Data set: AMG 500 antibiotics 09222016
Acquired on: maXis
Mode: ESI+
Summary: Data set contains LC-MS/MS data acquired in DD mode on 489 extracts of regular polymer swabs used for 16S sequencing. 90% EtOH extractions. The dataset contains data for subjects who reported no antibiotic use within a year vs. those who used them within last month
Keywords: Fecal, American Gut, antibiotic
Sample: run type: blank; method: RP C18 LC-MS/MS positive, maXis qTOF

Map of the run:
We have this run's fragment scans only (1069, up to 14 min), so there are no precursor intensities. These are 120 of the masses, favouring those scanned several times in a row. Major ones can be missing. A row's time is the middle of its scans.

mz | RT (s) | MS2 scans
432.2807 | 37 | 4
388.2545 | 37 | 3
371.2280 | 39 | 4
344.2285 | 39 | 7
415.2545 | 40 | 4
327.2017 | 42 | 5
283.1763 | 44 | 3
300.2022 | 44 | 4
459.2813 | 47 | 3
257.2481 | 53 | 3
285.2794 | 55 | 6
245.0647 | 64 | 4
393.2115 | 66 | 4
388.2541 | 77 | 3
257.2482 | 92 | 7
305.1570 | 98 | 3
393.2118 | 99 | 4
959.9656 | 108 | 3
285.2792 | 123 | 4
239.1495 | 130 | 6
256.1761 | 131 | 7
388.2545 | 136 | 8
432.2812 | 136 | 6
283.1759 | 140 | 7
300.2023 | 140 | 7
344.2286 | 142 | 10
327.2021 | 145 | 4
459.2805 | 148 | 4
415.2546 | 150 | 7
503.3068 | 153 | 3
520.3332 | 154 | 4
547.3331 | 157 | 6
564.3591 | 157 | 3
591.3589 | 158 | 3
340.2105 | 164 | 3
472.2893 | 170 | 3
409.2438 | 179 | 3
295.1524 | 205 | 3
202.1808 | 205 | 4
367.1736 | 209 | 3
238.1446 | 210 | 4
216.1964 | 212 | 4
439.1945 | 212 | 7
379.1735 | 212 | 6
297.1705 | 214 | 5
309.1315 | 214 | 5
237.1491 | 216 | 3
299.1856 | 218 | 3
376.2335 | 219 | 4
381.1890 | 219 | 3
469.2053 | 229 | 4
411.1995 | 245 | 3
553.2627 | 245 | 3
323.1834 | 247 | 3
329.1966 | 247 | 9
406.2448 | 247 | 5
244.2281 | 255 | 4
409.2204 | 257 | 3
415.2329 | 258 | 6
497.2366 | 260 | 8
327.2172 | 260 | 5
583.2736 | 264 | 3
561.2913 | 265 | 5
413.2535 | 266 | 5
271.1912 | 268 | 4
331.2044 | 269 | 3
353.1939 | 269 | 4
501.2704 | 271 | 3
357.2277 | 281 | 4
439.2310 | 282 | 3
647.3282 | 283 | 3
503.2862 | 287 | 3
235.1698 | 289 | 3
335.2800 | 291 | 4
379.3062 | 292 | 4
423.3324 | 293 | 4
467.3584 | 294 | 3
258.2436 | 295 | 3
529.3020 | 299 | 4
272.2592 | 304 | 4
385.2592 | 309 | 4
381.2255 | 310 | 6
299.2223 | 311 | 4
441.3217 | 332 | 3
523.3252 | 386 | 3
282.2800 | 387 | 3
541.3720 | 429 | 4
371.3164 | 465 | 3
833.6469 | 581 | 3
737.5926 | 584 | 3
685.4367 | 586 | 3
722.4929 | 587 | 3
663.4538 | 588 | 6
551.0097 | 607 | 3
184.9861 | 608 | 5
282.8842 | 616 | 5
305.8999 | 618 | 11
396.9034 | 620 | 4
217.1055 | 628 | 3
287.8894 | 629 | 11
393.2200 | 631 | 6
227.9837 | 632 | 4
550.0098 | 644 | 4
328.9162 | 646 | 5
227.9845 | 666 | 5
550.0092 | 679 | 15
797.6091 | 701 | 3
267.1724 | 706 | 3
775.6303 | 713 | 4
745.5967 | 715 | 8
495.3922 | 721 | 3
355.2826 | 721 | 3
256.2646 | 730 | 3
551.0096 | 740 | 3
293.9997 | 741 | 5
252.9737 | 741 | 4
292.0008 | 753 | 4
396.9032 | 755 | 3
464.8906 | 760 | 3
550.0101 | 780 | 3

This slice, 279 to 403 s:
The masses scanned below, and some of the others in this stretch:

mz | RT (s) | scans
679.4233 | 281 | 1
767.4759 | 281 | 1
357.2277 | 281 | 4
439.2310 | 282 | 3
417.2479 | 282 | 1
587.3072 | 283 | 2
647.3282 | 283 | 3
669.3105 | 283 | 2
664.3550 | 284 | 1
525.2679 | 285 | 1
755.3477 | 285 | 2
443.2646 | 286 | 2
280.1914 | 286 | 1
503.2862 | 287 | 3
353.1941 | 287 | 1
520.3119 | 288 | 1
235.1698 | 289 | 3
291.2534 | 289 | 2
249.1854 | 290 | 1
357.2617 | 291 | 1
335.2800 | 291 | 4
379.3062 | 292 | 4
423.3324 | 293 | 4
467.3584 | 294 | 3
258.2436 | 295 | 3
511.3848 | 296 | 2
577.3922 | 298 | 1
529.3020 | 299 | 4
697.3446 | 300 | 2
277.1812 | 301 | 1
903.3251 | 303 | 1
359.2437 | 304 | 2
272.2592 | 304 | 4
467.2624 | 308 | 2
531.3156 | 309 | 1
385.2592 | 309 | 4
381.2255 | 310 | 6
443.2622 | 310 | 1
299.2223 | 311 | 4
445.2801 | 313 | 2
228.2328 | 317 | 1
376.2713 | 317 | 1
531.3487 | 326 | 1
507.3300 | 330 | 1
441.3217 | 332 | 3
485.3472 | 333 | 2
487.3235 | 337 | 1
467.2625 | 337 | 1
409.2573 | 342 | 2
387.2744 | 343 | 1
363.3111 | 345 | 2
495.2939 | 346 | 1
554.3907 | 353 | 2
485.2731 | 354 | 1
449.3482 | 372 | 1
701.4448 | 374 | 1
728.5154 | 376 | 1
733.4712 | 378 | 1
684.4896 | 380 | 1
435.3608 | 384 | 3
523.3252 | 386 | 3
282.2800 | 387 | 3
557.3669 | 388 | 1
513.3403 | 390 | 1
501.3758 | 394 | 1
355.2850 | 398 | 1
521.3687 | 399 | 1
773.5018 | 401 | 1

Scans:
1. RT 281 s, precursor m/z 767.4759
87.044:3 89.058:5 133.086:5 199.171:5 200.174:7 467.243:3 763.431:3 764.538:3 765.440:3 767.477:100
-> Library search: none. No formula scored well. Fragments with one fitting formula: 87.044 C4H7O2+.

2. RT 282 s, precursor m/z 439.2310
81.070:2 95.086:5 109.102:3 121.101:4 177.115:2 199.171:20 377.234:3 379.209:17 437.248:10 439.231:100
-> Ion C21H36NaO8+, likely [M+Na]+ of C21H36O8; structure open. This scan alone may not settle the call.
Peaks: 81.070 = C6H9+ | 95.086 = C7H11+ | 109.102 = C8H13+ | 121.101 = C9H13+ | 199.171 = C12H23O2+ | 379.209 = C19H32NaO6+ loss of C2H4O2 | 439.231 = C21H36NaO8+ precursor

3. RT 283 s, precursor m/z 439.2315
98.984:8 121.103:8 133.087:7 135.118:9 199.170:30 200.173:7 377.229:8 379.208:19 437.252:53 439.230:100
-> The ion is C21H36NaO8+. This scan alone may not settle the call.

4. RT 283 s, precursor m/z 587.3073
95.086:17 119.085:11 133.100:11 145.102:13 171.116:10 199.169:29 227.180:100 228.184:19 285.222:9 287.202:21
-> The ion is C29H47O12+. This scan alone may not settle the call.
Peaks: 95.086 = C7H11+ | 119.085 = C9H11+ | 145.102 = C11H13+ | 171.116 = C13H15+ | 199.169 = C12H23O2+ | 227.180 = C17H23+ | 285.222 = C20H29O+ | 287.202 = C19H27O2+

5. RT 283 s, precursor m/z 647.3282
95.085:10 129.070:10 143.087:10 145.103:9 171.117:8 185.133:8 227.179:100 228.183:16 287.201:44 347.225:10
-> Best ion formula, uncertain: C31H51O14+. This ion alone may not settle the call.
Peaks: 95.085 = C7H11+ | 129.070 = C10H9+ | 171.117 = C13H15+ | 185.133 = C14H17+ | 227.179 = C17H23+ | 287.201 = C19H27O2+

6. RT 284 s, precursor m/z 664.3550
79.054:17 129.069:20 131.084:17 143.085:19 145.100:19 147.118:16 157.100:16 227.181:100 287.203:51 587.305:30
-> Best ion formula, uncertain: C31H54NO14+. This ion alone may not settle the call.
Peaks: 79.054 = C6H7+ | 129.069 = C10H9+ | 143.085 = C11H11+ | 145.100 = C11H13+ | 227.181 = C17H23+ | 587.305 = C29H47O12+ loss of C2H7NO2

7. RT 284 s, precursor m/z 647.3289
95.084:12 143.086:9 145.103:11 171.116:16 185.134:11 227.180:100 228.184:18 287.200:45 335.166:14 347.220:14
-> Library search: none. No formula scored well. Fragments with one fitting formula: 143.086 C11H11+.

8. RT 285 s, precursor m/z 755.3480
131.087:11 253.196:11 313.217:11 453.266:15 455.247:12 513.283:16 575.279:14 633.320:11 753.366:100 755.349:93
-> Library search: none. No formula scored well. Fragments with one fitting formula: 131.087 C10H11+.

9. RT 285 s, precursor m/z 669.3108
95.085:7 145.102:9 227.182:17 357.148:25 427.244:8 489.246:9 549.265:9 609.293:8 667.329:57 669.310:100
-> Best ion formula, uncertain: C31H50NaO14+. This scan alone may not settle the call.

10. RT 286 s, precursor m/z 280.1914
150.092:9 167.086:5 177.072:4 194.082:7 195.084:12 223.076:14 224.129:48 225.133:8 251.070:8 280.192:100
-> The ion is C16H26NO3+.
Peaks: 150.092 = C9H12NO+ loss of C7H14O2 | 167.086 = C13H11+ | 194.082 = C10H12NO3+ loss of C6H14 | 224.129 = C12H18NO3+ loss of C4H8 | 280.192 = C16H26NO3+ precursor

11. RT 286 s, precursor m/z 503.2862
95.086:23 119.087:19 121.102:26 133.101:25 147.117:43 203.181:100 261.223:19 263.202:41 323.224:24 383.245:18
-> Best ion formula, uncertain: C25H43O10+. This ion alone may not settle the call.
Peaks: 95.086 = C7H11+ | 119.087 = C9H11+ | 121.102 = C9H13+ | 133.101 = C10H13+ | 147.117 = C11H15+ | 203.181 = C15H23+ | 261.223 = C18H29O+ | 263.202 = C17H27O2+ | 323.224 = C19H31O4+ loss of C6H12O6 | 383.245 = C21H35O6+ loss of C4H8O4

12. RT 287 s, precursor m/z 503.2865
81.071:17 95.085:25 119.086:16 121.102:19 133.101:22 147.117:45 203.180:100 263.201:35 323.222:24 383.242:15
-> Best ion formula, uncertain: C25H43O10+. This ion alone may not settle the call.
Peaks: 81.071 = C6H9+ | 95.085 = C7H11+ | 119.086 = C9H11+ | 121.102 = C9H13+ | 133.101 = C10H13+ | 147.117 = C11H15+ | 203.180 = C15H23+ | 263.201 = C17H27O2+ | 323.222 = C19H31O4+ loss of C6H12O6 | 383.242 = C21H35O6+ loss of C4H8O4

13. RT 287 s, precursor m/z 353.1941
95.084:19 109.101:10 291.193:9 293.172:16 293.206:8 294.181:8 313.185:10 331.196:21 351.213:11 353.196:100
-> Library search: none. No formula scored well. Mass differences fit C2H4O2 to 293.172. Fragments with one fitting formula: 109.101 C8H13+.

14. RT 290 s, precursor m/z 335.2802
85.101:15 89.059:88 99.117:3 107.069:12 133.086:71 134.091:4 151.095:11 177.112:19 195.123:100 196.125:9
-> [M+H]+ of C18H38O5; a weak lead is 2-[2-[2-(2-decoxyethoxy)ethoxy]ethoxy]ethanol, CCCCCCCCCCOCCOCCOCCOCCO or something close to it.
Peaks: 85.101 = C6H13+ | 107.069 = C4H11O3+ | 195.123 = C8H19O5+ loss of C10H20

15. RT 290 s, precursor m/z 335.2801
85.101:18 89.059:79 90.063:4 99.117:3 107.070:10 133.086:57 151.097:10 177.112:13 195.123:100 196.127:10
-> [M+H]+ of C18H38O5; a weak lead is 2-[2-[2-(2-decoxyethoxy)ethoxy]ethoxy]ethanol, CCCCCCCCCCOCCOCCOCCOCCO or something close to it.
Peaks: 85.101 = C6H13+ | 107.070 = C4H11O3+ | 151.097 = C6H15O4+ loss of C12H24O | 195.123 = C8H19O5+ loss of C10H20

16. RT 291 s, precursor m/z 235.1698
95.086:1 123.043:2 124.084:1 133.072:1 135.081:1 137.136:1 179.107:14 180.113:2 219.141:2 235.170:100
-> [M+H]+ of C15H22O2, probably 3,5-Ditert-butyl-4-hydroxybenzaldehyde, CC(C)(C)c1cc(C=O)cc(C(C)(C)C)c1O. This scan alone may not settle the call.
Chance of each structure for C15H22O2 [M+H]+: 3,5-Ditert-butyl-4-hydroxybenzaldehyde, CC(C)(C)c1cc(C=O)cc(C(C)(C)C)c1O, p=0.74 | 3,5-Di-tert-butylsalicylaldehyde, CC(C)(C)c1cc(C=O)c(O)c(C(C)(C)C)c1, p=0.11 | other, p=0.15
Peaks: 95.086 = C7H11+ loss of C8H12O2 | 123.043 = C7H7O2+ loss of C8H16 | 135.081 = C9H11O+ loss of C6H12O | 179.107 = C11H15O2+ from *c1cc(C=O)cc(C(C)(C)C)c1O | 235.170 = C15H23O2+ precursor

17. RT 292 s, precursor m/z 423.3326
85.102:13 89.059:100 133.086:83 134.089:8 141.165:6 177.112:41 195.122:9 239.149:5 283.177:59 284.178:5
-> [M+H]+ of C22H46O7; a weak lead is CCCCCCCCCCOCCOCCOCCOCCOCCOCCO or something close to it.
Peaks: 85.102 = C6H13+ | 89.059 = C4H9O2+ | 133.086 = C6H13O3+ | 141.165 = C10H21+ | 177.112 = C8H17O4+ | 195.122 = C8H19O5+ | 239.149 = C10H23O6+ loss of C12H24O | 283.177 = C12H27O7+ loss of C10H20

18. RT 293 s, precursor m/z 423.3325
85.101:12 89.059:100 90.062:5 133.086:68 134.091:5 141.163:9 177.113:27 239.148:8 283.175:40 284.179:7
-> [M+H]+ of C22H46O7; a weak lead is CCCCCCCCCCOCCOCCOCCOCCOCCOCCO or something close to it.
Peaks: 85.101 = C6H13+ | 89.059 = C4H9O2+ | 133.086 = C6H13O3+ | 141.163 = C10H21+ | 177.113 = C8H17O4+ | 239.148 = C10H23O6+ loss of C12H24O | 283.175 = C12H27O7+ loss of C10H20

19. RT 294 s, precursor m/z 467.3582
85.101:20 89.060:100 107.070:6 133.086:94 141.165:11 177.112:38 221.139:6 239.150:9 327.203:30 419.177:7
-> [M+H]+ of C24H50O8; a weak lead is CCCCCCCCCCOCCOCCOCCOCCOCCOCCOCCO or something close to it. Likely class: Organooxygen compounds.
Chance of each structure for C24H50O8 [M+H]+: CCCCCCCCCCOCCOCCOCCOCCOCCOCCOCCO, p=0.28 | other, p=0.72
Peaks: 85.101 = C6H13+ | 89.060 = C4H9O2+ | 107.070 = C4H11O3+ | 133.086 = C6H13O3+ | 141.165 = C10H21+ | 177.112 = C8H17O4+ | 221.139 = C10H21O5+ | 239.150 = C10H23O6+ | 327.203 = C14H31O8+ loss of C10H20

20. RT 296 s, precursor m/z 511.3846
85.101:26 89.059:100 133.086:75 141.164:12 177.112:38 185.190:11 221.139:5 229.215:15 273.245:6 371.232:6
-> [M+H]+ of C26H54O9; a weak lead is CCCCCCCCCCOCCOCCOCCOCCOCCOCCOCCOCCO or something close to it. Likely class: Organooxygen compounds.
Chance of each structure for C26H54O9 [M+H]+: CCCCCCCCCCOCCOCCOCCOCCOCCOCCOCCOCCO, p=0.35 | other, p=0.65
Peaks: 85.101 = C6H13+ | 89.059 = C4H9O2+ | 133.086 = C6H13O3+ | 141.164 = C10H21+ | 177.112 = C8H17O4+ | 185.190 = C12H25O+ | 221.139 = C10H21O5+ | 229.215 = C14H29O2+

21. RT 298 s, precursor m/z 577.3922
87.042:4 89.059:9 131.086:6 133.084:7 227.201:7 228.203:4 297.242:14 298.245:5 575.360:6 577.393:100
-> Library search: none. No formula scored well. Fragments with one fitting formula: 131.086 C10H11+, 89.059 C4H9O2+.

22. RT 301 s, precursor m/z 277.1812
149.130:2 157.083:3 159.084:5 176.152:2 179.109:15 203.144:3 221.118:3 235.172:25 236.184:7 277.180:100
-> Ion C17H25O3+, likely [M+H]+ of C17H24O3; structure open.

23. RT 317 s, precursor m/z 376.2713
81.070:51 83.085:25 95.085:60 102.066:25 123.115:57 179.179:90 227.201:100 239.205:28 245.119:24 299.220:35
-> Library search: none. No formula scored well. Fragments with one fitting formula: 95.085 C7H11+, 83.085 C6H11+, 81.070 C6H9+.

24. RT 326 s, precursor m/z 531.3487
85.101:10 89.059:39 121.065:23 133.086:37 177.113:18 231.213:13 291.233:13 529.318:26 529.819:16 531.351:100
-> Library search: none. No formula scored well. Fragments with one fitting formula: 89.059 C4H9O2+, 85.101 C6H13+.

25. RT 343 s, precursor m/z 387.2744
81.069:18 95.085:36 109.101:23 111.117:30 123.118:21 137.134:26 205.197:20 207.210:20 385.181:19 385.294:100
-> Best ion formula, uncertain: C21H39O6+.

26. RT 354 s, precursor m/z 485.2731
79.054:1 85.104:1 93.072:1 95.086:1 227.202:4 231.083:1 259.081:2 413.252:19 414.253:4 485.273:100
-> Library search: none. No formula scored well. Fragments with one fitting formula: 95.086 C7H11+, 79.054 C6H7+.

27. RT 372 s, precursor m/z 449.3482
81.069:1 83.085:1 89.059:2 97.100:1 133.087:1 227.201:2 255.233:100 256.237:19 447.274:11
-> Ion C24H49O7+, likely [M+H]+ of C24H48O7; structure open.
Peaks: 255.233 = C16H31O2+ loss of C8H18O5

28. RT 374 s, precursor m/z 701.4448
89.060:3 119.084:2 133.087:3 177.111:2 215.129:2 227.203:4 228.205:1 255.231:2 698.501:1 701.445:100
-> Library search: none. No formula scored well. Fragments with one fitting formula: 89.060 C4H9O2+.

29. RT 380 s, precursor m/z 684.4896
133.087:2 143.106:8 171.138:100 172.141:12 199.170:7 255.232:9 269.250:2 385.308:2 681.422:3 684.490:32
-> [M+NH4]+ of C34H66O12; a weak lead is CCCCCCCC(=O)OCCOCCOCCOCCOCCOCCOCCOCCOCCOC(=O)CCCCCCC or something close to it.
Chance of each structure for C34H66O12 [M+NH4]+: CCCCCCCC(=O)OCCOCCOCCOCCOCCOCCOCCOCCOCCOC(=O)CCCCCCC, p=0.43 | CCCCCCCCCC(=O)OCCOCCOCCOCCOCCOCCOCCOCCOCCOC(=O)CCCCC, p=0.36 | CCCCCCCC(=O)OCCOCCOCCOCCOCCOCCOCCOCCOCCOC(=O)C(CC)CCCC, p=0.03 | other, p=0.18
Peaks: 143.106 = C8H15O2+ | 171.138 = C10H19O2+ | 199.170 = C12H23O2+ | 255.232 = C16H31O2+ | 684.490 = C34H70NO12+ precursor

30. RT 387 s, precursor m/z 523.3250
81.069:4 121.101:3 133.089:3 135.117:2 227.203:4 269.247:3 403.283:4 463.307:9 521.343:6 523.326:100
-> Best ion formula, uncertain: C27H48NaO8+.
Chance of each structure for C27H48O8 [M+Na]+: 2,3-diacetyloxypropyl 12-acetyloxyoctadecanoate, CCCCCCC(CCCCCCCCCCC(=O)OCC(COC(C)=O)OC(C)=O)OC(C)=O, p=0.44 | other, p=0.56
Peaks: 81.069 = C6H9+ | 121.101 = C9H13+ | 135.117 = C10H15+ | 269.247 = C17H33O2+ | 463.307 = C27H43O6+ | 523.326 = C27H48NaO8+ precursor

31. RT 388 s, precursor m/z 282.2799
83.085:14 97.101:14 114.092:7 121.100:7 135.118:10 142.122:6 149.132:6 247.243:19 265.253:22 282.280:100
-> Tentatively the lipid FA 18:1 amide (C18H35NO, [M+H]+).
Peaks: 83.085 = C6H11+ loss of C12H25NO | 97.101 = C7H13+ loss of C11H23NO | 114.092 = C6H12NO+ loss of C12H24 | 135.118 = C10H15+ | 142.122 = C8H16NO+ loss of C10H20 | 149.132 = C11H17+ | 247.243 = C18H31+ loss of H2O + NH3 | 265.253 = C18H33O+ loss of NH3 | 282.280 = C18H36NO+ precursor

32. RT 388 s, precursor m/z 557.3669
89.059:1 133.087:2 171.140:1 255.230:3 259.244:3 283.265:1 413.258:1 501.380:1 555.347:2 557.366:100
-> Best ion formula, uncertain: C28H54NaO9+. This scan alone may not settle the call.

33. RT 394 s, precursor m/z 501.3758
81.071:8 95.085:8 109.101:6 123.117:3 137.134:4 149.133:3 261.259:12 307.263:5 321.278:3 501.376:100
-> Ion C26H54NaO7+, likely [M+Na]+ of C26H54O7; structure open. This ion alone may not settle the call.
Peaks: 81.071 = C6H9+ | 95.085 = C7H11+ | 109.101 = C8H13+ | 123.117 = C9H15+ | 149.133 = C11H17+ | 261.259 = C19H33+ | 307.263 = C18H36NaO2+ loss of C8H18O5 | 321.278 = C19H38NaO2+ loss of C7H16O5 | 501.376 = C26H54NaO7+ precursor

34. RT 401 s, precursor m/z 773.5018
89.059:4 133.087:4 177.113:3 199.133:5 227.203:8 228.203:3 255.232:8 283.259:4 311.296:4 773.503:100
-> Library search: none. No formula scored well. Fragments with one fitting formula: 89.059 C4H9O2+.

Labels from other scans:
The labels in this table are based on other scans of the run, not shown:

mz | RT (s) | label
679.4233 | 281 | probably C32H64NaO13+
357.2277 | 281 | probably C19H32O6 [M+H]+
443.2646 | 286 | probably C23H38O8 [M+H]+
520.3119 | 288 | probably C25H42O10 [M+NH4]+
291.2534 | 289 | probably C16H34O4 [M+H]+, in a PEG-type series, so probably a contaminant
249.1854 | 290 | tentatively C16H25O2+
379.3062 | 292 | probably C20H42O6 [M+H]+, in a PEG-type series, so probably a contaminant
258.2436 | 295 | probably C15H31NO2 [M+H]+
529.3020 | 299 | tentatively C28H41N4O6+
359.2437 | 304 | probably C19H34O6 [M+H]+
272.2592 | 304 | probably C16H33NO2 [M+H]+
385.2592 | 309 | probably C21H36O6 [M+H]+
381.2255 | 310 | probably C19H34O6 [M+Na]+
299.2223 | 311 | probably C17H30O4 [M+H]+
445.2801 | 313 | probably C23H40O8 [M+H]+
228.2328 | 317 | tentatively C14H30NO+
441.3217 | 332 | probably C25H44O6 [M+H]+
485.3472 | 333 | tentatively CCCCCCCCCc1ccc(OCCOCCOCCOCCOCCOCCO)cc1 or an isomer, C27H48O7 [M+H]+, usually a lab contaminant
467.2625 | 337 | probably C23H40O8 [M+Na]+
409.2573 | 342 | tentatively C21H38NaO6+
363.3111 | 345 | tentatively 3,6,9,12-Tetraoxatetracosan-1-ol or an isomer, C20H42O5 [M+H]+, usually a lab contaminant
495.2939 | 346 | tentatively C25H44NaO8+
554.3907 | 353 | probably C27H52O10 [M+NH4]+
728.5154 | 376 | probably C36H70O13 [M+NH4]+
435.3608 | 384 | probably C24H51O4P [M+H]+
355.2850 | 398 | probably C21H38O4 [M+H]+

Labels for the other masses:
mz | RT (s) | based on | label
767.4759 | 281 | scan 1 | unassigned
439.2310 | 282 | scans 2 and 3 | probably C21H36O8 [M+Na]+
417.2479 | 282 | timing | probably [M+H]+ of the molecule that gives 439.2310 (C21H36O8)
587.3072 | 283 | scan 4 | probably C29H47O12+
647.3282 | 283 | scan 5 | tentatively C31H51O14+, in a PEG-type series, so probably a contaminant
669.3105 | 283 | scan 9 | tentatively C31H50NaO14+
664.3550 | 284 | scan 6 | tentatively C31H54NO14+
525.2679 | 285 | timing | probably [M+Na]+ of the molecule that gives 520.3119 (C25H42O10)
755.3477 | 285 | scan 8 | unassigned
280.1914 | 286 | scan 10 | C16H26NO3+
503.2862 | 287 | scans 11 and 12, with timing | probably [M+H]+ of the molecule that gives 520.3119 (C25H42O10)
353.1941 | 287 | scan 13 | unassigned
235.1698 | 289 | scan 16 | likely 3,5-Ditert-butyl-4-hydroxybenzaldehyde, C15H22O2 [M+H]+, usually a lab contaminant
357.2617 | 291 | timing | probably [M+Na]+ of the molecule that gives 335.2800 (C18H38O5), usually a lab contaminant
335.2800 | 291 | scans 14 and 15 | tentatively 2-[2-[2-(2-decoxyethoxy)ethoxy]ethoxy]ethanol or an isomer, C18H38O5 [M+H]+, usually a lab contaminant
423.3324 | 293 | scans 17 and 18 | tentatively CCCCCCCCCCOCCOCCOCCOCCOCCOCCO or an isomer, C22H46O7 [M+H]+, usually a lab contaminant
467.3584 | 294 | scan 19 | tentatively CCCCCCCCCCOCCOCCOCCOCCOCCOCCOCCO or an isomer, C24H50O8 [M+H]+, usually a lab contaminant
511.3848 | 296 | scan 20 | tentatively CCCCCCCCCCOCCOCCOCCOCCOCCOCCOCCOCCO or an isomer, C26H54O9 [M+H]+, usually a lab contaminant
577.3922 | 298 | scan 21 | unassigned
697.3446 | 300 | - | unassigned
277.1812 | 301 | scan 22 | probably C17H24O3 [M+H]+
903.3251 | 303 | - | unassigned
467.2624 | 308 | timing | probably [M+Na]+ of the molecule that gives 445.2801 (C23H40O8)
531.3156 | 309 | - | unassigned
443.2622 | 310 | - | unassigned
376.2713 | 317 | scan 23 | unassigned
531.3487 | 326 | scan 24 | unassigned
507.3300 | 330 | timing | probably [M+Na]+ of the molecule that gives 485.3472 (tentatively CCCCCCCCCc1ccc(OCCOCCOCCOCCOCCOCCO)cc1 or an isomer), usually a lab contaminant
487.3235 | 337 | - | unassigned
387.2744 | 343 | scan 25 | tentatively C21H39O6+
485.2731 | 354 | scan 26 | unassigned
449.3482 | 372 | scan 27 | probably C24H48O7 [M+H]+
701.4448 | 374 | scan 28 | unassigned
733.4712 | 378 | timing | probably [M+Na]+ of the molecule that gives 728.5154 (C36H70O13)
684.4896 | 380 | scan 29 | tentatively CCCCCCCC(=O)OCCOCCOCCOCCOCCOCCOCCOCCOCCOC(=O)CCCCCCC or an isomer, C34H66O12 [M+NH4]+, usually a lab contaminant
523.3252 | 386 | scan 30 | tentatively C27H48NaO8+
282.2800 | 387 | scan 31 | tentatively FA 18:1 amide, C18H35NO [M+H]+, usually a lab contaminant
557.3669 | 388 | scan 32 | tentatively C28H54NaO9+
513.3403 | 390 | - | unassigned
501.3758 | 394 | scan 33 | probably C26H54O7 [M+Na]+
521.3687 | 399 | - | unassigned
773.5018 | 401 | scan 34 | unassigned

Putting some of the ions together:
- At 282 s, 2 masses probably come from one molecule, C21H36O8: 439.2310 [M+Na]+ and 417.2479 [M+H]+.
- At 288 s, 3 masses probably come from one molecule, C25H42O10: 520.3119 [M+NH4]+, 503.2862 [M+H]+ and 525.2679 [M+Na]+.
- At 291 s, 2 masses probably come from one molecule, tentatively 2-[2-[2-(2-decoxyethoxy)ethoxy]ethoxy]ethanol or an isomer (C18H38O5), usually a lab contaminant: 335.2800 [M+H]+ and 357.2617 [M+Na]+.
- At 313 s, 2 masses probably come from one molecule, C23H40O8: 445.2801 [M+H]+ and 467.2624 [M+Na]+.
- At 333 s, 2 masses probably come from one molecule, tentatively CCCCCCCCCc1ccc(OCCOCCOCCOCCOCCOCCO)cc1 or an isomer (C27H48O7), usually a lab contaminant: 485.3472 [M+H]+ and 507.3300 [M+Na]+.
- At 376 s, 2 masses probably come from one molecule, C36H70O13: 728.5154 [M+NH4]+ and 733.4712 [M+Na]+.